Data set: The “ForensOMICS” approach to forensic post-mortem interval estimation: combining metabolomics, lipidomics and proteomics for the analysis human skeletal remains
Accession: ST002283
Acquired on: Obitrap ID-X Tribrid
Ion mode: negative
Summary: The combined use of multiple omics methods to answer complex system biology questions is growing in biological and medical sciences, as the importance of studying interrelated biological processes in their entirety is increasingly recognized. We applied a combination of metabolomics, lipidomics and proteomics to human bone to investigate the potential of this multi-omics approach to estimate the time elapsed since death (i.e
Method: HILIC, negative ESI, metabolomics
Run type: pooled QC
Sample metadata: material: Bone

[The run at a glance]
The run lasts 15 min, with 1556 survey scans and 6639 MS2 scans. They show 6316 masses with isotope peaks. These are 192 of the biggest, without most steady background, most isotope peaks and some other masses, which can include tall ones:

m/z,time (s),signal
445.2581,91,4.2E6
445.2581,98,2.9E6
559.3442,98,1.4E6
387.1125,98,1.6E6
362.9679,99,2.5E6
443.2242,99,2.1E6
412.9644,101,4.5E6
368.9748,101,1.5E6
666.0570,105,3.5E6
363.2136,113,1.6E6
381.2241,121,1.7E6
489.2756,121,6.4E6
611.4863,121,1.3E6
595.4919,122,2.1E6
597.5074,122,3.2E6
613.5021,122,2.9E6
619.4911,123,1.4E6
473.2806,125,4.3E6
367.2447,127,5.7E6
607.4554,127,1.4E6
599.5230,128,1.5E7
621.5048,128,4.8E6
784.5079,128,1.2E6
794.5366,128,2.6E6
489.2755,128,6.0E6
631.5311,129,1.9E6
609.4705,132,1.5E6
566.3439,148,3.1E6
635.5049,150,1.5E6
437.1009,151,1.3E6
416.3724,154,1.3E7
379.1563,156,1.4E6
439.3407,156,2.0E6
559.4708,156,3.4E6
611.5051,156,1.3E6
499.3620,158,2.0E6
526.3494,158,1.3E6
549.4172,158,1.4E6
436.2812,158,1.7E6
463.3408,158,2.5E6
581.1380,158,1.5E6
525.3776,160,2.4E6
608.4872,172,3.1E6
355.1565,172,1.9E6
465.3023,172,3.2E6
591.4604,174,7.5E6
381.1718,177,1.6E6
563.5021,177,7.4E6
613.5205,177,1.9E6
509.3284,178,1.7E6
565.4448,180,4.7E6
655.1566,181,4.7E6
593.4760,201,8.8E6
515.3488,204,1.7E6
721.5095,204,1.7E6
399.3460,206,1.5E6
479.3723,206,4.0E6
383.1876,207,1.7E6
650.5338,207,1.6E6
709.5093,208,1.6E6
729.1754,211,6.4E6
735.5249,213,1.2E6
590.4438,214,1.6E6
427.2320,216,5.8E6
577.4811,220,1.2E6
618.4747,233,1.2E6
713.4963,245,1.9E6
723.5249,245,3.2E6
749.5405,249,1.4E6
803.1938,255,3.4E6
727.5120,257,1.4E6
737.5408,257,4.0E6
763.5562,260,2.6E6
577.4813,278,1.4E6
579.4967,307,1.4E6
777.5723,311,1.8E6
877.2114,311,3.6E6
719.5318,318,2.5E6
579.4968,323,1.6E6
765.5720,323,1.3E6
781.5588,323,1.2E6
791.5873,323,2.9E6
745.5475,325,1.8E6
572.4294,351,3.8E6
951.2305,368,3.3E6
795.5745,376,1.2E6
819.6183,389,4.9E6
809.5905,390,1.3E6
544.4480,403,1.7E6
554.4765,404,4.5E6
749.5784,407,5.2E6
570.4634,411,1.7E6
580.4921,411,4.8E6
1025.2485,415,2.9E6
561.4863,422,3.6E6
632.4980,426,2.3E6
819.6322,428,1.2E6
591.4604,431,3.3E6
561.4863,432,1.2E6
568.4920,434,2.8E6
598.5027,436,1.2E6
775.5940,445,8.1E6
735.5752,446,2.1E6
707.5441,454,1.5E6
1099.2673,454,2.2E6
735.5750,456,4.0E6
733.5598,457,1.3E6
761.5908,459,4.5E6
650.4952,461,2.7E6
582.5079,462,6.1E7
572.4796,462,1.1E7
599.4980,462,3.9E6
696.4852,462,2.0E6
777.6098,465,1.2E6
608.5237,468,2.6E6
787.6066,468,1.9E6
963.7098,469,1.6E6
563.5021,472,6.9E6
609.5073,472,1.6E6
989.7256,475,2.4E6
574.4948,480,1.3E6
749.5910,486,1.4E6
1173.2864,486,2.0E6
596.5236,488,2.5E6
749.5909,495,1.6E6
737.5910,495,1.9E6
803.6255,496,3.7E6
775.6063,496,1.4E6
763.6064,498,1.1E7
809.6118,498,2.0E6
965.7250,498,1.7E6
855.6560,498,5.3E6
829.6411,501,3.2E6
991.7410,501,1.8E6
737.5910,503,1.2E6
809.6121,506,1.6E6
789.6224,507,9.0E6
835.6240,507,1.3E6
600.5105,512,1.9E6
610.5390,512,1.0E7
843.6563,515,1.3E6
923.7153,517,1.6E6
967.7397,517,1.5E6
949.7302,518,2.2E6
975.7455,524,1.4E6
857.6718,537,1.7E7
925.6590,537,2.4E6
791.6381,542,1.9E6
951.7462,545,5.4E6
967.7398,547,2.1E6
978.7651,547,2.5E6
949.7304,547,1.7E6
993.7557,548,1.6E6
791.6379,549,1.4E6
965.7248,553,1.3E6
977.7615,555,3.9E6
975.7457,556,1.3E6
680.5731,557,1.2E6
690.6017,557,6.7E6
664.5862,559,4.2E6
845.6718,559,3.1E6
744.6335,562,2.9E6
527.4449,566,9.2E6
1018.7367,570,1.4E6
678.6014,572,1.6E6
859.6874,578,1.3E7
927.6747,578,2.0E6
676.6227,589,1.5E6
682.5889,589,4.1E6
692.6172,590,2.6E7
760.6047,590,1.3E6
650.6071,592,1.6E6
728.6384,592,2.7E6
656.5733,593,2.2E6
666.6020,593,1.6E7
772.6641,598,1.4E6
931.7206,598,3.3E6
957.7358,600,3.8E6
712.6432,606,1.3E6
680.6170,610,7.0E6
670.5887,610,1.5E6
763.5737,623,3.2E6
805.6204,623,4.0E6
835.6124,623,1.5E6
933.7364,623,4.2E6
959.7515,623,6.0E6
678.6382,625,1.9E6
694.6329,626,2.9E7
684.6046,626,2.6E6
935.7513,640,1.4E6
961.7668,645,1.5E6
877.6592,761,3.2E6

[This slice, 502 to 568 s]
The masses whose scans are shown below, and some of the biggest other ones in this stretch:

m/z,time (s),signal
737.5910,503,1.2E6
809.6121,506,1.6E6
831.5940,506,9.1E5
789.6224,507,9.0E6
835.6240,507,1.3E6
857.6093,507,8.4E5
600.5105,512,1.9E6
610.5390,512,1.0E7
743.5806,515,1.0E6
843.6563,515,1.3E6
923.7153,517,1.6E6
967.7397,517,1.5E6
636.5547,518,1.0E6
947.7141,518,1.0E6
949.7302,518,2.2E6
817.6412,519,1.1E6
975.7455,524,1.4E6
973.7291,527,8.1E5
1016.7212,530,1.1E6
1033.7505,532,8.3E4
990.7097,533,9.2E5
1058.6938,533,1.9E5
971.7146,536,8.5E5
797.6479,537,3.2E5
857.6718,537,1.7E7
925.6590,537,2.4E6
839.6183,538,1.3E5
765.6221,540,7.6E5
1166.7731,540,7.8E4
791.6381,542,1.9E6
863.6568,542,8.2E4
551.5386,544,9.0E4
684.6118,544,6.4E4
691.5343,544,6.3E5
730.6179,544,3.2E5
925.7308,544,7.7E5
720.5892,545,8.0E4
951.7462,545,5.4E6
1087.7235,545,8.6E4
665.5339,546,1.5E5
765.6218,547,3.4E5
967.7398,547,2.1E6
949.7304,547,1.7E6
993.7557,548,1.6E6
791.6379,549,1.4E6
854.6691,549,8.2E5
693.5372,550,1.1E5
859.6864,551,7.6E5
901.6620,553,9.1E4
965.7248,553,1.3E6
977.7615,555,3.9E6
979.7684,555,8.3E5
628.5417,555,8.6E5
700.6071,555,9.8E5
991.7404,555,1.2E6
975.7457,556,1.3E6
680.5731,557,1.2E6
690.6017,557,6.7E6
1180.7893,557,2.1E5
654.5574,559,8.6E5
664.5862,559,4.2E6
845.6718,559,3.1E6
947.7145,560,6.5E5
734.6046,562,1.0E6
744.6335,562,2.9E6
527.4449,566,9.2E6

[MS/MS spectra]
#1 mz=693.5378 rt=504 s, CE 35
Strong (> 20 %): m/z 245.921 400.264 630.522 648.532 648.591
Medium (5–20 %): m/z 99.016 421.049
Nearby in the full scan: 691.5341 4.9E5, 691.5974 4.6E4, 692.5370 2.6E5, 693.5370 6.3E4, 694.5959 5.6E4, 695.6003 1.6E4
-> Reads as inorganic or metal-containing ion.

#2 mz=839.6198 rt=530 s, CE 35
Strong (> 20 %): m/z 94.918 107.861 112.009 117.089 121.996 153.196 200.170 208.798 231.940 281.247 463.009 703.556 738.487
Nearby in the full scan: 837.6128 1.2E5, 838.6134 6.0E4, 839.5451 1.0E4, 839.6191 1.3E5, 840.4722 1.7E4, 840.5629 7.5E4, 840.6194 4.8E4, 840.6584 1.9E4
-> Best ion formula, uncertain: C45H89N2NaO8P-. This ion alone may not settle the call.

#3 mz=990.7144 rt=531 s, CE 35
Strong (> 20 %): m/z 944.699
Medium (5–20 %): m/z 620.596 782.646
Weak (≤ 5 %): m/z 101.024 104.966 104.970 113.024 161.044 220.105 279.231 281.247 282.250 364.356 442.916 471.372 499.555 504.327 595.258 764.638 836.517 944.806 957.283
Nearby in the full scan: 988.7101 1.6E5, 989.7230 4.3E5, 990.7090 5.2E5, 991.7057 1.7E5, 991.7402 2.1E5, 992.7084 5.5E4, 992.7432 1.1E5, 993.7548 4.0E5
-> A weak lead: Hex2Cer 40:1;O2, C52H99NO13, [M+HCOO]-. A better scan would help confirm this.

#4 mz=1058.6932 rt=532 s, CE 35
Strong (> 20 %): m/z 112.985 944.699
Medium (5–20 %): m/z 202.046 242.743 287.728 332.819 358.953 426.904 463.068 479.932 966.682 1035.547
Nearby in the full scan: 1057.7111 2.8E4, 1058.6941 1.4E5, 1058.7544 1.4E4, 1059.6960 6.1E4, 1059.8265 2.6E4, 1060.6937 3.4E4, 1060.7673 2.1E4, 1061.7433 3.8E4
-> Appears at about the same time as scan 3, and together they fit one molecule, C52H99NO13, as [M+HCOO]- there and [M+HCOO+HCOONa]- here. That would make the ion C54H101NNaO17-.

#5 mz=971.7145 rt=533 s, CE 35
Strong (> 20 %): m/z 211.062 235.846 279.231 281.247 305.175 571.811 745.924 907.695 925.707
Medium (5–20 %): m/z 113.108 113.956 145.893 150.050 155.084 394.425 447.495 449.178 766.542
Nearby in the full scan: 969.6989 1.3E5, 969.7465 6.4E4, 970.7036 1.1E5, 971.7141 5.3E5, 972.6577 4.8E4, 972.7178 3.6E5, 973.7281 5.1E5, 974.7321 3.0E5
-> Mass differences fit CH2O2 to 925.707, CH2O2 + H2O to 907.695. Best ion formula, uncertain: C58H99O11-. A better scan would help confirm this.

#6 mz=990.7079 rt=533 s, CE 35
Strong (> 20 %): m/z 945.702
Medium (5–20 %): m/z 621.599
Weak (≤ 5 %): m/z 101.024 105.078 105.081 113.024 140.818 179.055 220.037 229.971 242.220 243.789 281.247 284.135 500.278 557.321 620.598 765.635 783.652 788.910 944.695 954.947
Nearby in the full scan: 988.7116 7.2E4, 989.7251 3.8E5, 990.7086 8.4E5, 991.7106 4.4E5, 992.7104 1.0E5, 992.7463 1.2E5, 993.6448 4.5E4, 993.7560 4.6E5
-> Best ion formula, uncertain: C53H100NO15-.

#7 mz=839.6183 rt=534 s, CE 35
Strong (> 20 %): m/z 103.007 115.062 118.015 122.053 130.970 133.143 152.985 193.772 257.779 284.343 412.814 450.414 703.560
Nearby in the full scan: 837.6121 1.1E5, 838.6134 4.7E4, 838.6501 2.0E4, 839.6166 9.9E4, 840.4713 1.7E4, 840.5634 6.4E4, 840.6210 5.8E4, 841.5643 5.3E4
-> Best ion formula, uncertain: C45H89N2NaO8P-. This ion alone may not settle the call. Much of the strong signal is not assigned to this ion.

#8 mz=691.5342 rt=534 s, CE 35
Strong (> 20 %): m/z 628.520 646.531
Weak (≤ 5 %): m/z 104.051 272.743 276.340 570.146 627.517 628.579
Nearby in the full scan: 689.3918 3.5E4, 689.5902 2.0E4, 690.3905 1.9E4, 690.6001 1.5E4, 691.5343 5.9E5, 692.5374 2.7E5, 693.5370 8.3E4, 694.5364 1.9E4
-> Ranked ion formulas (unconfirmed): C37H76N2O7P- 0.10.

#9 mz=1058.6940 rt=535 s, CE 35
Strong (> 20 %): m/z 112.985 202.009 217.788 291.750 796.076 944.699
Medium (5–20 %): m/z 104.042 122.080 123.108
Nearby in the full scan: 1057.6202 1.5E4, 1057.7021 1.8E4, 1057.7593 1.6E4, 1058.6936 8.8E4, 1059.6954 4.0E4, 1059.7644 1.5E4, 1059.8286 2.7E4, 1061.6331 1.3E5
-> Appears at about the same time as scan 3, and the two masses fit one molecule, C52H99NO13, as [M+HCOO]- there and [M+HCOO+HCOONa]- here. The ion is then C54H101NNaO17-.

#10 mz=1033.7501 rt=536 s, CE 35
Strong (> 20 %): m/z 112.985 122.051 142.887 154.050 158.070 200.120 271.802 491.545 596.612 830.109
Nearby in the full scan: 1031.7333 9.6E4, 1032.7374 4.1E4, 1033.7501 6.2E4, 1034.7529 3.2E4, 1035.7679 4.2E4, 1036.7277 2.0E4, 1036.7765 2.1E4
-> Best ion formula, uncertain: C60H105O13-. This ion alone may not settle the call. Much of the strong signal is not assigned to this ion.

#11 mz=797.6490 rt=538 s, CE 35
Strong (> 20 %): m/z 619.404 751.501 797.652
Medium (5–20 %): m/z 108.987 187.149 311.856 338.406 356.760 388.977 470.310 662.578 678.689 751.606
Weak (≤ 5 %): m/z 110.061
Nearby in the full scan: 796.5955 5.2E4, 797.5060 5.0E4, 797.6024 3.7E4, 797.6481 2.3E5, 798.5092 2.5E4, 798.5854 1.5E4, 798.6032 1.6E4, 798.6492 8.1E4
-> Composition C46H90N2O6P-; not identified further. This ion alone may not settle the call. Much of the strong signal is not assigned to this ion.

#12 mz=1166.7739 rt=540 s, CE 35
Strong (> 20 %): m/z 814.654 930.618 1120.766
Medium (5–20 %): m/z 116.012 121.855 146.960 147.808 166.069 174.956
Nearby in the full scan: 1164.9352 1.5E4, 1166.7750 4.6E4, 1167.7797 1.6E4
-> Mass differences fit CH2O2 to 1120.766. Best ion formula, uncertain: C60H112NO20-. A better scan would help confirm this.

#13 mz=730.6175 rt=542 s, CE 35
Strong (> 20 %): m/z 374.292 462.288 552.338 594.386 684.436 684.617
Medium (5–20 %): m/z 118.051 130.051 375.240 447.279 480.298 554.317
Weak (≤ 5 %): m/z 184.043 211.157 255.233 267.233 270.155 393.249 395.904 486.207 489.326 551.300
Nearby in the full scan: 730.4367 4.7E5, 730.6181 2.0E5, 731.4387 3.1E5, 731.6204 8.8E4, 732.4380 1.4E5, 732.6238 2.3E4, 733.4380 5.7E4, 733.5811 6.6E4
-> Best ion formula, uncertain: C42H84NO8-. This ion alone may not settle the call. Much of the strong signal is not assigned to this ion. The spectrum may be mixed.

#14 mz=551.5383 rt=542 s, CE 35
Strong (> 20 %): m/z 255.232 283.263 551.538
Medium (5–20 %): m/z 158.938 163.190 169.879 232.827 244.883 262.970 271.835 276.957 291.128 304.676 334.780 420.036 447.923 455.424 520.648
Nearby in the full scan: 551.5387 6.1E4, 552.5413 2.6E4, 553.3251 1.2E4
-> Composition C36H71O3-; not identified further. A better scan would help confirm this.

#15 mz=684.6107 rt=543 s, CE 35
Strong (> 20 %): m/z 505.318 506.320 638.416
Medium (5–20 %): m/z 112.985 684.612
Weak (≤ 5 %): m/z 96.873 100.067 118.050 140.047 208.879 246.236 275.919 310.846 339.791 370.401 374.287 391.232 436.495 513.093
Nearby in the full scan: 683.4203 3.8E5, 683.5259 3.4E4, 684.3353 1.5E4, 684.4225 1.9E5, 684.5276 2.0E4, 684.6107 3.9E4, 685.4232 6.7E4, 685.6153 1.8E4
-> Comes out with scan 13, and together they fit one molecule, C41H83NO6, as [M+HCOO]- there and [M-H]- here. So this ion is probably C41H82NO6-.

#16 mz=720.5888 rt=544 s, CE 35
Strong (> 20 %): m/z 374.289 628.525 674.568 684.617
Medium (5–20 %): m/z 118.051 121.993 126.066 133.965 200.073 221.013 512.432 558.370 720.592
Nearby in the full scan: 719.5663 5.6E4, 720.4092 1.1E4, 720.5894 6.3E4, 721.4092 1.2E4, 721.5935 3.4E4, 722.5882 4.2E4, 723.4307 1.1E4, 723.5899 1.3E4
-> Elutes with scan 13, and the two masses fit one molecule, C41H83NO6, as [M+HCOO]- there and [M+Cl]- here. A weak lead: Cer 41:0;O5, C41H83NO6, [M+Cl]-.

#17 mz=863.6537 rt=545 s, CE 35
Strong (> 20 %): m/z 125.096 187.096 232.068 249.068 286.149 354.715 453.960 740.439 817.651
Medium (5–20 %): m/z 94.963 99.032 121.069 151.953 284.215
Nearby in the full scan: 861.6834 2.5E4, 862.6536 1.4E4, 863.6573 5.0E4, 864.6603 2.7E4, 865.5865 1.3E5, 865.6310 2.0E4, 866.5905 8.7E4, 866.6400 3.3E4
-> Mass differences fit CH2O2 to 817.651. Best ion formula, uncertain: C51H91O10-. A better scan would help confirm this.

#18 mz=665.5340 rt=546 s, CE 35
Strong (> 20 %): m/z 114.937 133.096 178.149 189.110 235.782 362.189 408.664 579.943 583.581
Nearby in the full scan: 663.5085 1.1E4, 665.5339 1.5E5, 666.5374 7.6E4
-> Best ion formula, uncertain: C40H73O7-. Much of the strong signal is not assigned to this ion.

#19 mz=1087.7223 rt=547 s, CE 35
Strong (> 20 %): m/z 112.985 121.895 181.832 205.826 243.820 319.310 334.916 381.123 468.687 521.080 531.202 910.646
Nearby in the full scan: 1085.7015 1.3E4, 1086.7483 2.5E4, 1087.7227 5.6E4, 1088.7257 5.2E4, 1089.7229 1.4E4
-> Best ion formula, uncertain: C60H102F3O13-. This ion alone may not settle the call. Much of the strong signal is not assigned to this ion.

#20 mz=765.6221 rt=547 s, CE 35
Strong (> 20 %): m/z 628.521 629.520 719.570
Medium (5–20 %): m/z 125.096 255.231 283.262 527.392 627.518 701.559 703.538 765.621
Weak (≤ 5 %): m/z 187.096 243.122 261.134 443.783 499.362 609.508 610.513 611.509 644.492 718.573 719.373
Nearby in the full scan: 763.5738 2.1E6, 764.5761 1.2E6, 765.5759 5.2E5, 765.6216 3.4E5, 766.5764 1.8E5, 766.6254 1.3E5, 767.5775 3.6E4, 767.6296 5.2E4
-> Best ion formula, uncertain: C46H85O8-. Much of the strong signal is not assigned to this ion. The spectrum may be mixed.

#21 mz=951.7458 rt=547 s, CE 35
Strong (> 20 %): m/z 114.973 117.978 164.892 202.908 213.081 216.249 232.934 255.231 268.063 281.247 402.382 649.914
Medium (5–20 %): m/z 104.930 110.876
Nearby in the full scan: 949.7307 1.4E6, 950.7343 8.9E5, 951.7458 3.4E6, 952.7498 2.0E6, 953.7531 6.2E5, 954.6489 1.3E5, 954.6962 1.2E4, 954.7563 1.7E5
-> Best ion formula, uncertain: C56H101O11-. The selected precursor is its M+2 isotope peak.

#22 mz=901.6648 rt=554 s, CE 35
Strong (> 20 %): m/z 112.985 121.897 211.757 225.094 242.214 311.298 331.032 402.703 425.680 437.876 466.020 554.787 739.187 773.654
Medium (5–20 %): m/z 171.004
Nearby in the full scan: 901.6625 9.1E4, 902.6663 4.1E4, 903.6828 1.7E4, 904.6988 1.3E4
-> Best ion formula, uncertain: C47H95N2NaO10P-. This ion alone may not settle the call.

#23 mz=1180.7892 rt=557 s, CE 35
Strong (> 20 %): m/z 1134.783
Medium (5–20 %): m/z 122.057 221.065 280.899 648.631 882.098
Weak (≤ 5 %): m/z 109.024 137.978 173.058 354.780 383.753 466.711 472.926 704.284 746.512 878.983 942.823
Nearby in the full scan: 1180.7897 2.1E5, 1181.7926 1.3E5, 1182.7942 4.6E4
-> Mass differences fit CH2O2 to 1134.783. Best ion formula, uncertain: C61H114NO20-. A better scan would help confirm this.

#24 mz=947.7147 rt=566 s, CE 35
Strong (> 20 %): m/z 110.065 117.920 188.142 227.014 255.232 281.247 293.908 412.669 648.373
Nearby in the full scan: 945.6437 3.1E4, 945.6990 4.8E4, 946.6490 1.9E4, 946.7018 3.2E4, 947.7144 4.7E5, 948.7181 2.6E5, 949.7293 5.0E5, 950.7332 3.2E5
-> Likely formula C55H98O9 ([M+HCOO]-, ion C56H99O11-). A better scan would help confirm this.

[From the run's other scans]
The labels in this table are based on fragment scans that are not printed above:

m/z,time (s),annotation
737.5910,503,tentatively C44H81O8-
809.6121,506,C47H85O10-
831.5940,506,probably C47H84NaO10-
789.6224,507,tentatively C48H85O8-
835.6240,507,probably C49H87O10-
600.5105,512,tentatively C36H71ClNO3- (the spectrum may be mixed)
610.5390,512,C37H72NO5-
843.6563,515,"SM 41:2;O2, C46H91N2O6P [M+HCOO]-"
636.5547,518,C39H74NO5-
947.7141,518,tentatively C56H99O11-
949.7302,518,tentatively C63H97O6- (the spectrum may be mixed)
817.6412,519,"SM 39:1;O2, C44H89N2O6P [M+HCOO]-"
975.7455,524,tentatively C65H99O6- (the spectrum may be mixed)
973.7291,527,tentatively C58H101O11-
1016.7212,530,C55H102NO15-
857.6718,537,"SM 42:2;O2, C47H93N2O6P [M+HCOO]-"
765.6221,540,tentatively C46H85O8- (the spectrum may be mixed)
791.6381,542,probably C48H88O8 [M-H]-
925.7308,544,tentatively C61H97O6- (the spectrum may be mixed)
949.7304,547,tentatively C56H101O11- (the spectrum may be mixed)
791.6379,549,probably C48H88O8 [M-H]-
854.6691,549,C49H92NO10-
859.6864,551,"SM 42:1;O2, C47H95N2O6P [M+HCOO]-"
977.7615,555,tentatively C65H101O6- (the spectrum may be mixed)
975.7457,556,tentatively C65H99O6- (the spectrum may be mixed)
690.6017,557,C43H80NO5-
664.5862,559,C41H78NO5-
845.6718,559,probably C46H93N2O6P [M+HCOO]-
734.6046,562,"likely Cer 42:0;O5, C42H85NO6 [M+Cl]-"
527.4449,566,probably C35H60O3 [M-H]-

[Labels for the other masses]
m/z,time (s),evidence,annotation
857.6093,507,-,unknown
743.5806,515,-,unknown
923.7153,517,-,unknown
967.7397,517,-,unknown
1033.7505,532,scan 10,tentatively C60H105O13- (the spectrum may be mixed)
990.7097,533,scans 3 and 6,"tentatively Hex2Cer 40:1;O2, C52H99NO13 [M+HCOO]-"
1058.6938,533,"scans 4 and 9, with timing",probably [M+HCOO+HCOONa]- of the molecule that gives 990.7097 (tentatively Hex2Cer 40:1;O2)
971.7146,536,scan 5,tentatively C58H99O11-
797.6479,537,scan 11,probably C46H90N2O6P- (the spectrum may be mixed)
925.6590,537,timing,probably [M+HCOO+HCOONa]- of the molecule that gives 857.6718 (SM 42:2;O2)
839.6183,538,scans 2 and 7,tentatively C45H89N2NaO8P-
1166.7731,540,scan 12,tentatively C60H112NO20-
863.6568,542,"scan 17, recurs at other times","tentatively C51H91O10- (perhaps background, or a peak's tail)"
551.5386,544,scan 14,probably C36H71O3-
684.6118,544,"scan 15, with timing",probably [M-H]- of the molecule that gives 720.5892 (tentatively Cer 41:0;O5)
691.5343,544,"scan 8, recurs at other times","unknown (perhaps background, or a peak's tail)"
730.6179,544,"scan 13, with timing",probably [M+HCOO]- of the molecule that gives 720.5892 (tentatively Cer 41:0;O5)
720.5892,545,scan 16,"tentatively Cer 41:0;O5, C41H83NO6 [M+Cl]-"
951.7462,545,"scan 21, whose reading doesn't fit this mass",unknown
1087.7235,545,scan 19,tentatively C60H102F3O13- (the spectrum may be mixed)
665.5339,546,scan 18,tentatively C40H73O7- (the spectrum may be mixed)
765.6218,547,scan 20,tentatively C46H85O8- (the spectrum may be mixed)
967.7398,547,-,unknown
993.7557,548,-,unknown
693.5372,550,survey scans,probably an isotope peak of 691.5343
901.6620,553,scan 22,tentatively C47H95N2NaO10P-
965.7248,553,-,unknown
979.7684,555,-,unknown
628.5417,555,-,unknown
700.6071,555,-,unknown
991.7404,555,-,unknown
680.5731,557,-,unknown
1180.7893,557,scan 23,tentatively C61H114NO20-
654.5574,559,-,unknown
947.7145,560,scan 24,probably C55H98O9 [M+HCOO]-
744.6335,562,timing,probably [M+HCOO]- of the molecule that gives 734.6046 (likely Cer 42:0;O5)

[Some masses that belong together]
- At 533 s, 2 masses probably come from one molecule, tentatively Hex2Cer 40:1;O2 (C52H99NO13): 990.7097 [M+HCOO]- and 1058.6938 [M+HCOO+HCOONa]-.
- At 537 s, 2 masses probably come from one molecule, SM 42:2;O2 (C47H93N2O6P): 857.6718 [M+HCOO]- and 925.6590 [M+HCOO+HCOONa]-.
- At 545 s, 3 masses probably come from one molecule, tentatively Cer 41:0;O5 (C41H83NO6): 720.5892 [M+Cl]-, 684.6118 [M-H]- and 730.6179 [M+HCOO]-.
- At 562 s, 2 masses probably come from one molecule, likely Cer 42:0;O5 (C42H85NO6): 734.6046 [M+Cl]- and 744.6335 [M+HCOO]-.